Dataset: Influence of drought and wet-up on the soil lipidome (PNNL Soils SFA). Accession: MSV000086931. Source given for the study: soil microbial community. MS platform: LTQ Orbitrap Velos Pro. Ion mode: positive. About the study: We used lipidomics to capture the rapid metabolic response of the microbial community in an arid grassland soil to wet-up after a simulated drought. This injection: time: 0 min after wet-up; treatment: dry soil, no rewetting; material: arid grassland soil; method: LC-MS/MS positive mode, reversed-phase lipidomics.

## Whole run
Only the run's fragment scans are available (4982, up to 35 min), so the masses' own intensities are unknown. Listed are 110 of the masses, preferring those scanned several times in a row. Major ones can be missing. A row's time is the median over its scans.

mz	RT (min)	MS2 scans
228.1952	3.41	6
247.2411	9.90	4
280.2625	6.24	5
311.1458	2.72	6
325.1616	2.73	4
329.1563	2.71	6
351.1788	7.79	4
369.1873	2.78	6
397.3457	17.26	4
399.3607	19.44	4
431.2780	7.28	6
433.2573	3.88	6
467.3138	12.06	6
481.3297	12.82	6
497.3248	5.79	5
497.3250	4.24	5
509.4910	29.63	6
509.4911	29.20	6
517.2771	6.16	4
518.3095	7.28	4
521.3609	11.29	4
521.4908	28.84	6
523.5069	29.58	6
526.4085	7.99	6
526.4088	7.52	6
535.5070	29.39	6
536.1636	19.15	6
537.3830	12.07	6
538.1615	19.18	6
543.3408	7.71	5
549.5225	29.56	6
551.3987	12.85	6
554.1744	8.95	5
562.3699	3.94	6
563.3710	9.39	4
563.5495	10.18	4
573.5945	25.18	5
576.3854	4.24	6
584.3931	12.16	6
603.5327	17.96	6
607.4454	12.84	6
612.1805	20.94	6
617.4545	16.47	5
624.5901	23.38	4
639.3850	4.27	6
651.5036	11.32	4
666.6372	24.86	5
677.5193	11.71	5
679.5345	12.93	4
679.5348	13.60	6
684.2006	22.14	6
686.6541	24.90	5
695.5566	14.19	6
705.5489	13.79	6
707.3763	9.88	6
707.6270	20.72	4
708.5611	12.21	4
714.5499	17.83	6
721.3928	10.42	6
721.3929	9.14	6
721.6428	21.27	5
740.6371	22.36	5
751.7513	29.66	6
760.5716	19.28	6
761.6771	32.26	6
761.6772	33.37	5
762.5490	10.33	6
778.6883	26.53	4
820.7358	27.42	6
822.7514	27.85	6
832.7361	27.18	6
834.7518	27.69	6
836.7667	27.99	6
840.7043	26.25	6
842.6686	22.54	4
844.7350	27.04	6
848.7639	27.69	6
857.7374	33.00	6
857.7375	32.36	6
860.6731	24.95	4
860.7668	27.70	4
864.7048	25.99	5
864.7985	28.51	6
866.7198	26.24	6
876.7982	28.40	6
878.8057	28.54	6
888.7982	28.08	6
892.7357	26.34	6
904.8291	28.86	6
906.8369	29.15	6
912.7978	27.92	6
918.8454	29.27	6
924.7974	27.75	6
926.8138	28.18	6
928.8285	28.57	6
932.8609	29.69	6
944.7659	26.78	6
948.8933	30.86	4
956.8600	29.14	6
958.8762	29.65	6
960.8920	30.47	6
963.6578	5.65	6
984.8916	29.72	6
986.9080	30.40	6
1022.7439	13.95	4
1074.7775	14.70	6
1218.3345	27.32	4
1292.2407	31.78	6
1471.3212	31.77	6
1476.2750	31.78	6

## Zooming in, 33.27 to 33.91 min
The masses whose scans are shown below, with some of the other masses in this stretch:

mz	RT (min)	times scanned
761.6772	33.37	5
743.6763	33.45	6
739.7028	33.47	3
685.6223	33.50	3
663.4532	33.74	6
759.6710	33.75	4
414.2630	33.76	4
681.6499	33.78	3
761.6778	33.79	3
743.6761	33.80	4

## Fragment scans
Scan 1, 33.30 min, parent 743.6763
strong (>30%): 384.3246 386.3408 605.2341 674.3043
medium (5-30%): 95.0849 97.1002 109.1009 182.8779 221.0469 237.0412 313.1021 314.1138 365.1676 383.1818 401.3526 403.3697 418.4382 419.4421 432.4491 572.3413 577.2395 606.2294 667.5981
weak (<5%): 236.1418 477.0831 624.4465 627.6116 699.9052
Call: Best ion formula, uncertain: C49H88N2NaO+. A better scan would help confirm this.

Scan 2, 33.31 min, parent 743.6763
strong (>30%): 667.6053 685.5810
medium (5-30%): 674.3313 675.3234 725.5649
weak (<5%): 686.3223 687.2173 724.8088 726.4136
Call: Composition C49H88N2NaO+; not identified further. A better scan would help confirm this. Some main peaks are unassigned, so the spectrum may be mixed.

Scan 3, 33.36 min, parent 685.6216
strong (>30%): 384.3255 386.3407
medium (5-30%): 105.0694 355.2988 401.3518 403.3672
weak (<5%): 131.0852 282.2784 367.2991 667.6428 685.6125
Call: Best ion formula, uncertain: C44H81N2O3+. (p = 0.67).
Candidates for C44H80N2O3 [M+H]+, with the chance of each: CCCCCCCCCCCCCCCCCC(=O)NCc1cccc(CNC(=O)CCCCCCCCCCC(O)CCCCCC)c1 0.15; CCCCCCCCCCCCCCCCCC(=O)NCc1ccc(CNC(=O)CCCCCCCCCCC(O)CCCCCC)cc1 (in silico) 0.04; not listed 0.81
Peak formulas, by exact mass: 105.0694 C8H9+; 355.2988 C25H39O+; 384.3255 C26H42NO+; 386.3407 C26H44NO+; 401.3518 C26H45N2O+; 403.3672 C26H47N2O+

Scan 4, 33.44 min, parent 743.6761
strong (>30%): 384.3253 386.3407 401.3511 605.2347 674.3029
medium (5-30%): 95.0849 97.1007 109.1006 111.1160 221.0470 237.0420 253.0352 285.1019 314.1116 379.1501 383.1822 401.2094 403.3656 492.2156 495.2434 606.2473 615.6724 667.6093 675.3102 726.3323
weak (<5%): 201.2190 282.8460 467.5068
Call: Best ion formula, uncertain: C49H88N2NaO+. A better scan would help confirm this.

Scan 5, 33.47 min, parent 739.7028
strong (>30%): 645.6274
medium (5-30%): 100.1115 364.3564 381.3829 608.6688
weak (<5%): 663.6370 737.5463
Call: Tentative formulas, best first: C49H91N2O2+ 0.59. Under C49H91N2O2+: assigned ions: 645.6274 C42H81N2O2+, 608.6688 C41H86NO+, 381.3829 C24H49N2O+, 364.3564 C24H46NO+, 100.1115 C6H14N+.

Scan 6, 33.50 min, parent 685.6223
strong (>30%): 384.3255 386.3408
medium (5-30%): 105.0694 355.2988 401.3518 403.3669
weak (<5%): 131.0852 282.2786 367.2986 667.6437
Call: Best ion formula, uncertain: C44H81N2O3+. (p = 0.67).
Candidates for C44H80N2O3 [M+H]+, with the chance of each: CCCCCCCCCCCCCCCCCC(=O)NCc1cccc(CNC(=O)CCCCCCCCCCC(O)CCCCCC)c1 0.15; CCCCCCCCCCCCCCCCCC(=O)NCc1ccc(CNC(=O)CCCCCCCCCCC(O)CCCCCC)cc1 (in silico) 0.04; not listed 0.81
Peak formulas, by exact mass: 105.0694 C8H9+; 355.2988 C25H39O+; 384.3255 C26H42NO+; 386.3408 C26H44NO+; 401.3518 C26H45N2O+; 403.3669 C26H47N2O+

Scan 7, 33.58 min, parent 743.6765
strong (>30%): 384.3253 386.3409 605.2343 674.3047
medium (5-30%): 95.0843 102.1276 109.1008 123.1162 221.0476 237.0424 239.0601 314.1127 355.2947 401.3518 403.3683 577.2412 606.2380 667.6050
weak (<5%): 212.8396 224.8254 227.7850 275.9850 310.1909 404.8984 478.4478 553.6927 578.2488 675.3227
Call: Best ion formula, uncertain: C49H88N2NaO+. A better scan would help confirm this.

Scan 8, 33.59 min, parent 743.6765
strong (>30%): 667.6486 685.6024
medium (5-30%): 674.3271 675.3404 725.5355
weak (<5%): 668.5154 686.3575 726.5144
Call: Best ion formula, uncertain: C49H88N2NaO+. A better scan would help confirm this.

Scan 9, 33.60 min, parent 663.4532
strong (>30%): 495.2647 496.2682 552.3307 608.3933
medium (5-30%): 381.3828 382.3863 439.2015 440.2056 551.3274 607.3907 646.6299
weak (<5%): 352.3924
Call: Composition C42H64O4P+; not identified further. Some main peaks are unassigned, so the spectrum may be mixed.

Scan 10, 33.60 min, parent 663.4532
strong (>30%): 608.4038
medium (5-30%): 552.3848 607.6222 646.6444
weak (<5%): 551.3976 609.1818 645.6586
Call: Composition C42H64O4P+; not identified further. A better scan would help confirm this.

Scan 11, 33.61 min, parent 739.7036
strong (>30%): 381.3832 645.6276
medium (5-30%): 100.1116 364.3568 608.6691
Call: Tentative formulas, best first: C49H91N2O2+ 0.74. Under C49H91N2O2+: fragment formulas: 645.6276 C42H81N2O2+, 608.6691 C41H86NO+, 381.3832 C24H49N2O+, 364.3568 C24H46NO+, 100.1116 C6H14N+.

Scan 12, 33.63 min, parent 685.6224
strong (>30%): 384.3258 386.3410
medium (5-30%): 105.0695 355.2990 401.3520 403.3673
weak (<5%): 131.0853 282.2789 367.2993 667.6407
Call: Best ion formula, uncertain: C44H81N2O3+. (p = 0.67).
Candidates for C44H80N2O3 [M+H]+, with the chance of each: CCCCCCCCCCCCCCCCCC(=O)NCc1cccc(CNC(=O)CCCCCCCCCCC(O)CCCCCC)c1 0.15; CCCCCCCCCCCCCCCCCC(=O)NCc1ccc(CNC(=O)CCCCCCCCCCC(O)CCCCCC)cc1 (in silico) 0.04; not listed 0.81
Peak formulas, by exact mass: 105.0695 C8H9+; 355.2990 C25H39O+; 384.3258 C26H42NO+; 386.3410 C26H44NO+; 401.3520 C26H45N2O+; 403.3673 C26H47N2O+

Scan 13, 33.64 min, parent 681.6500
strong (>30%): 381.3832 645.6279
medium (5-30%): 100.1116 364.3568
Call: Tentatively CCCCCCC(O)CCCCCCCCCCC(=O)NCCCCCCNC(=O)CCCCCCCCCCC(O)CCCCCC or a related isomer (C42H84N2O4, [M+H]+). (p = 0.58).
Peak formulas, by exact mass: 100.1116 C6H14N+; 364.3568 C24H46NO+; 381.3832 C24H49N2O+; 645.6279 C42H81N2O2+ (loss of 2 H2O)

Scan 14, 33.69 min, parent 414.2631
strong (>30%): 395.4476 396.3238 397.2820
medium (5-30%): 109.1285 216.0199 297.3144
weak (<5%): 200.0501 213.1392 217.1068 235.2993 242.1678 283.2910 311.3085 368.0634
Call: Composition C25H36NO4+; not identified further. A better scan would help confirm this. Some main peaks are unassigned, so the spectrum may be mixed.

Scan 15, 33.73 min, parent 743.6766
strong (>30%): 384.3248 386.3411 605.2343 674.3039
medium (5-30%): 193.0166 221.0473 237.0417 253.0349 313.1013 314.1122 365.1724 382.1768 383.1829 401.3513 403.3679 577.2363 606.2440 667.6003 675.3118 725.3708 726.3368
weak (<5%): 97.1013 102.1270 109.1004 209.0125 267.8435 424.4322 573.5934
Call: Best ion formula, uncertain: C49H88N2NaO+. A better scan would help confirm this.

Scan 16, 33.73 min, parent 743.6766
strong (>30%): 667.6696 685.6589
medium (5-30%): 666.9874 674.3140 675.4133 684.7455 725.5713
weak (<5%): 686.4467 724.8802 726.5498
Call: Best ion formula, uncertain: C49H88N2NaO+. A better scan would help confirm this. (p = 0.79)

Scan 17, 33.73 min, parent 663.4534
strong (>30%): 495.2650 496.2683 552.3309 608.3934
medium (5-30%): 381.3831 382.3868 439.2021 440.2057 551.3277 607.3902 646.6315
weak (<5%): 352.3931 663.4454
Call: Composition C42H64O4P+; not identified further.

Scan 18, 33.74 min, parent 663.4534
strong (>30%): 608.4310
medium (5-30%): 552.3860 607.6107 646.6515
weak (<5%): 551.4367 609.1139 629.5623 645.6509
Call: [M+H]+ of C42H63O4P, probably Tris(2,4-di-tert-butylphenyl)phosphate, CC(C)(C)c1ccc(OP(=O)(Oc2ccc(C(C)(C)C)cc2C(C)(C)C)Oc2ccc(C(C)(C)C)cc2C(C)(C)C)c(C(C)(C)C)c1. (p = 0.77). Likely class: Organic phosphoric acids and derivatives. A better scan would help confirm this.
Candidates for C42H63O4P [M+H]+, with the chance of each: Tris(2,4-di-tert-butylphenyl)phosphate, CC(C)(C)c1ccc(OP(=O)(Oc2ccc(C(C)(C)C)cc2C(C)(C)C)Oc2ccc(C(C)(C)C)cc2C(C)(C)C)c(C(C)(C)C)c1 0.77; not listed 0.23
Peak formulas, by exact mass: 608.4310 C39H61O3P+•

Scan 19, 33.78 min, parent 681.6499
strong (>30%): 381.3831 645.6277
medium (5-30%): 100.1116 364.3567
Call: Tentatively CCCCCCC(O)CCCCCCCCCCC(=O)NCCCCCCNC(=O)CCCCCCCCCCC(O)CCCCCC or a related isomer (C42H84N2O4, [M+H]+). (p = 0.58). Likely class: Fatty Acyls.
Peak formulas, by exact mass: 100.1116 C6H14N+; 364.3567 C24H46NO+; 381.3831 C24H49N2O+; 645.6277 C42H81N2O2+ (loss of 2 H2O)

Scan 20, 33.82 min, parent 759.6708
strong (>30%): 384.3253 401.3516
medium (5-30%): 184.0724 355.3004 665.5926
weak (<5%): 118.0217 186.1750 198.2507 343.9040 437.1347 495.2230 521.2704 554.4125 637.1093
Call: Tentative formulas, best first: C44H92N2O5P+ 0.20.

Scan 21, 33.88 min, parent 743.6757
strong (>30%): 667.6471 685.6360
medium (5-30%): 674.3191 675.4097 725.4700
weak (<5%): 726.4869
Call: Tentative formulas, best first: C44H92N2O4P+ 0.10.

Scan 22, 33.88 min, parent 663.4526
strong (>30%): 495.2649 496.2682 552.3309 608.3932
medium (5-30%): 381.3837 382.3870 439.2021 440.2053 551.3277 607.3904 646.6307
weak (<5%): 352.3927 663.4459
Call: Composition C42H64O4P+; not identified further.

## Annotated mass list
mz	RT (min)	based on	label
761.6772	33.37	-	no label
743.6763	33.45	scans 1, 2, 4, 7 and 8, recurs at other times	tentatively C49H88N2NaO+ (perhaps background, or a peak's tail)
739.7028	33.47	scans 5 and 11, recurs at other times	no label (perhaps background, or a peak's tail)
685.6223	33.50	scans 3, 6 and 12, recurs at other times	tentatively C44H81N2O3+ (perhaps background, or a peak's tail)
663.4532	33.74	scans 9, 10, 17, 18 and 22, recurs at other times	likely Tris(2,4-di-tert-butylphenyl)phosphate, C42H63O4P [M+H]+, usually a lab contaminant (perhaps background, or a peak's tail)
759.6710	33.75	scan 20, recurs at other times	no label (perhaps background, or a peak's tail)
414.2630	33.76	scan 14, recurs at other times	probably C25H36NO4+ (the spectrum may be mixed) (perhaps background, or a peak's tail)
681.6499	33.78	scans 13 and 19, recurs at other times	tentatively CCCCCCC(O)CCCCCCCCCCC(=O)NCCCCCCNC(=O)CCCCCCCCCCC(O)CCCCCC or an isomer, C42H84N2O4 [M+H]+, usually a lab contaminant (perhaps background, or a peak's tail)
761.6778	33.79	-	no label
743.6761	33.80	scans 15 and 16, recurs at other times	tentatively C49H88N2NaO+ (perhaps background, or a peak's tail)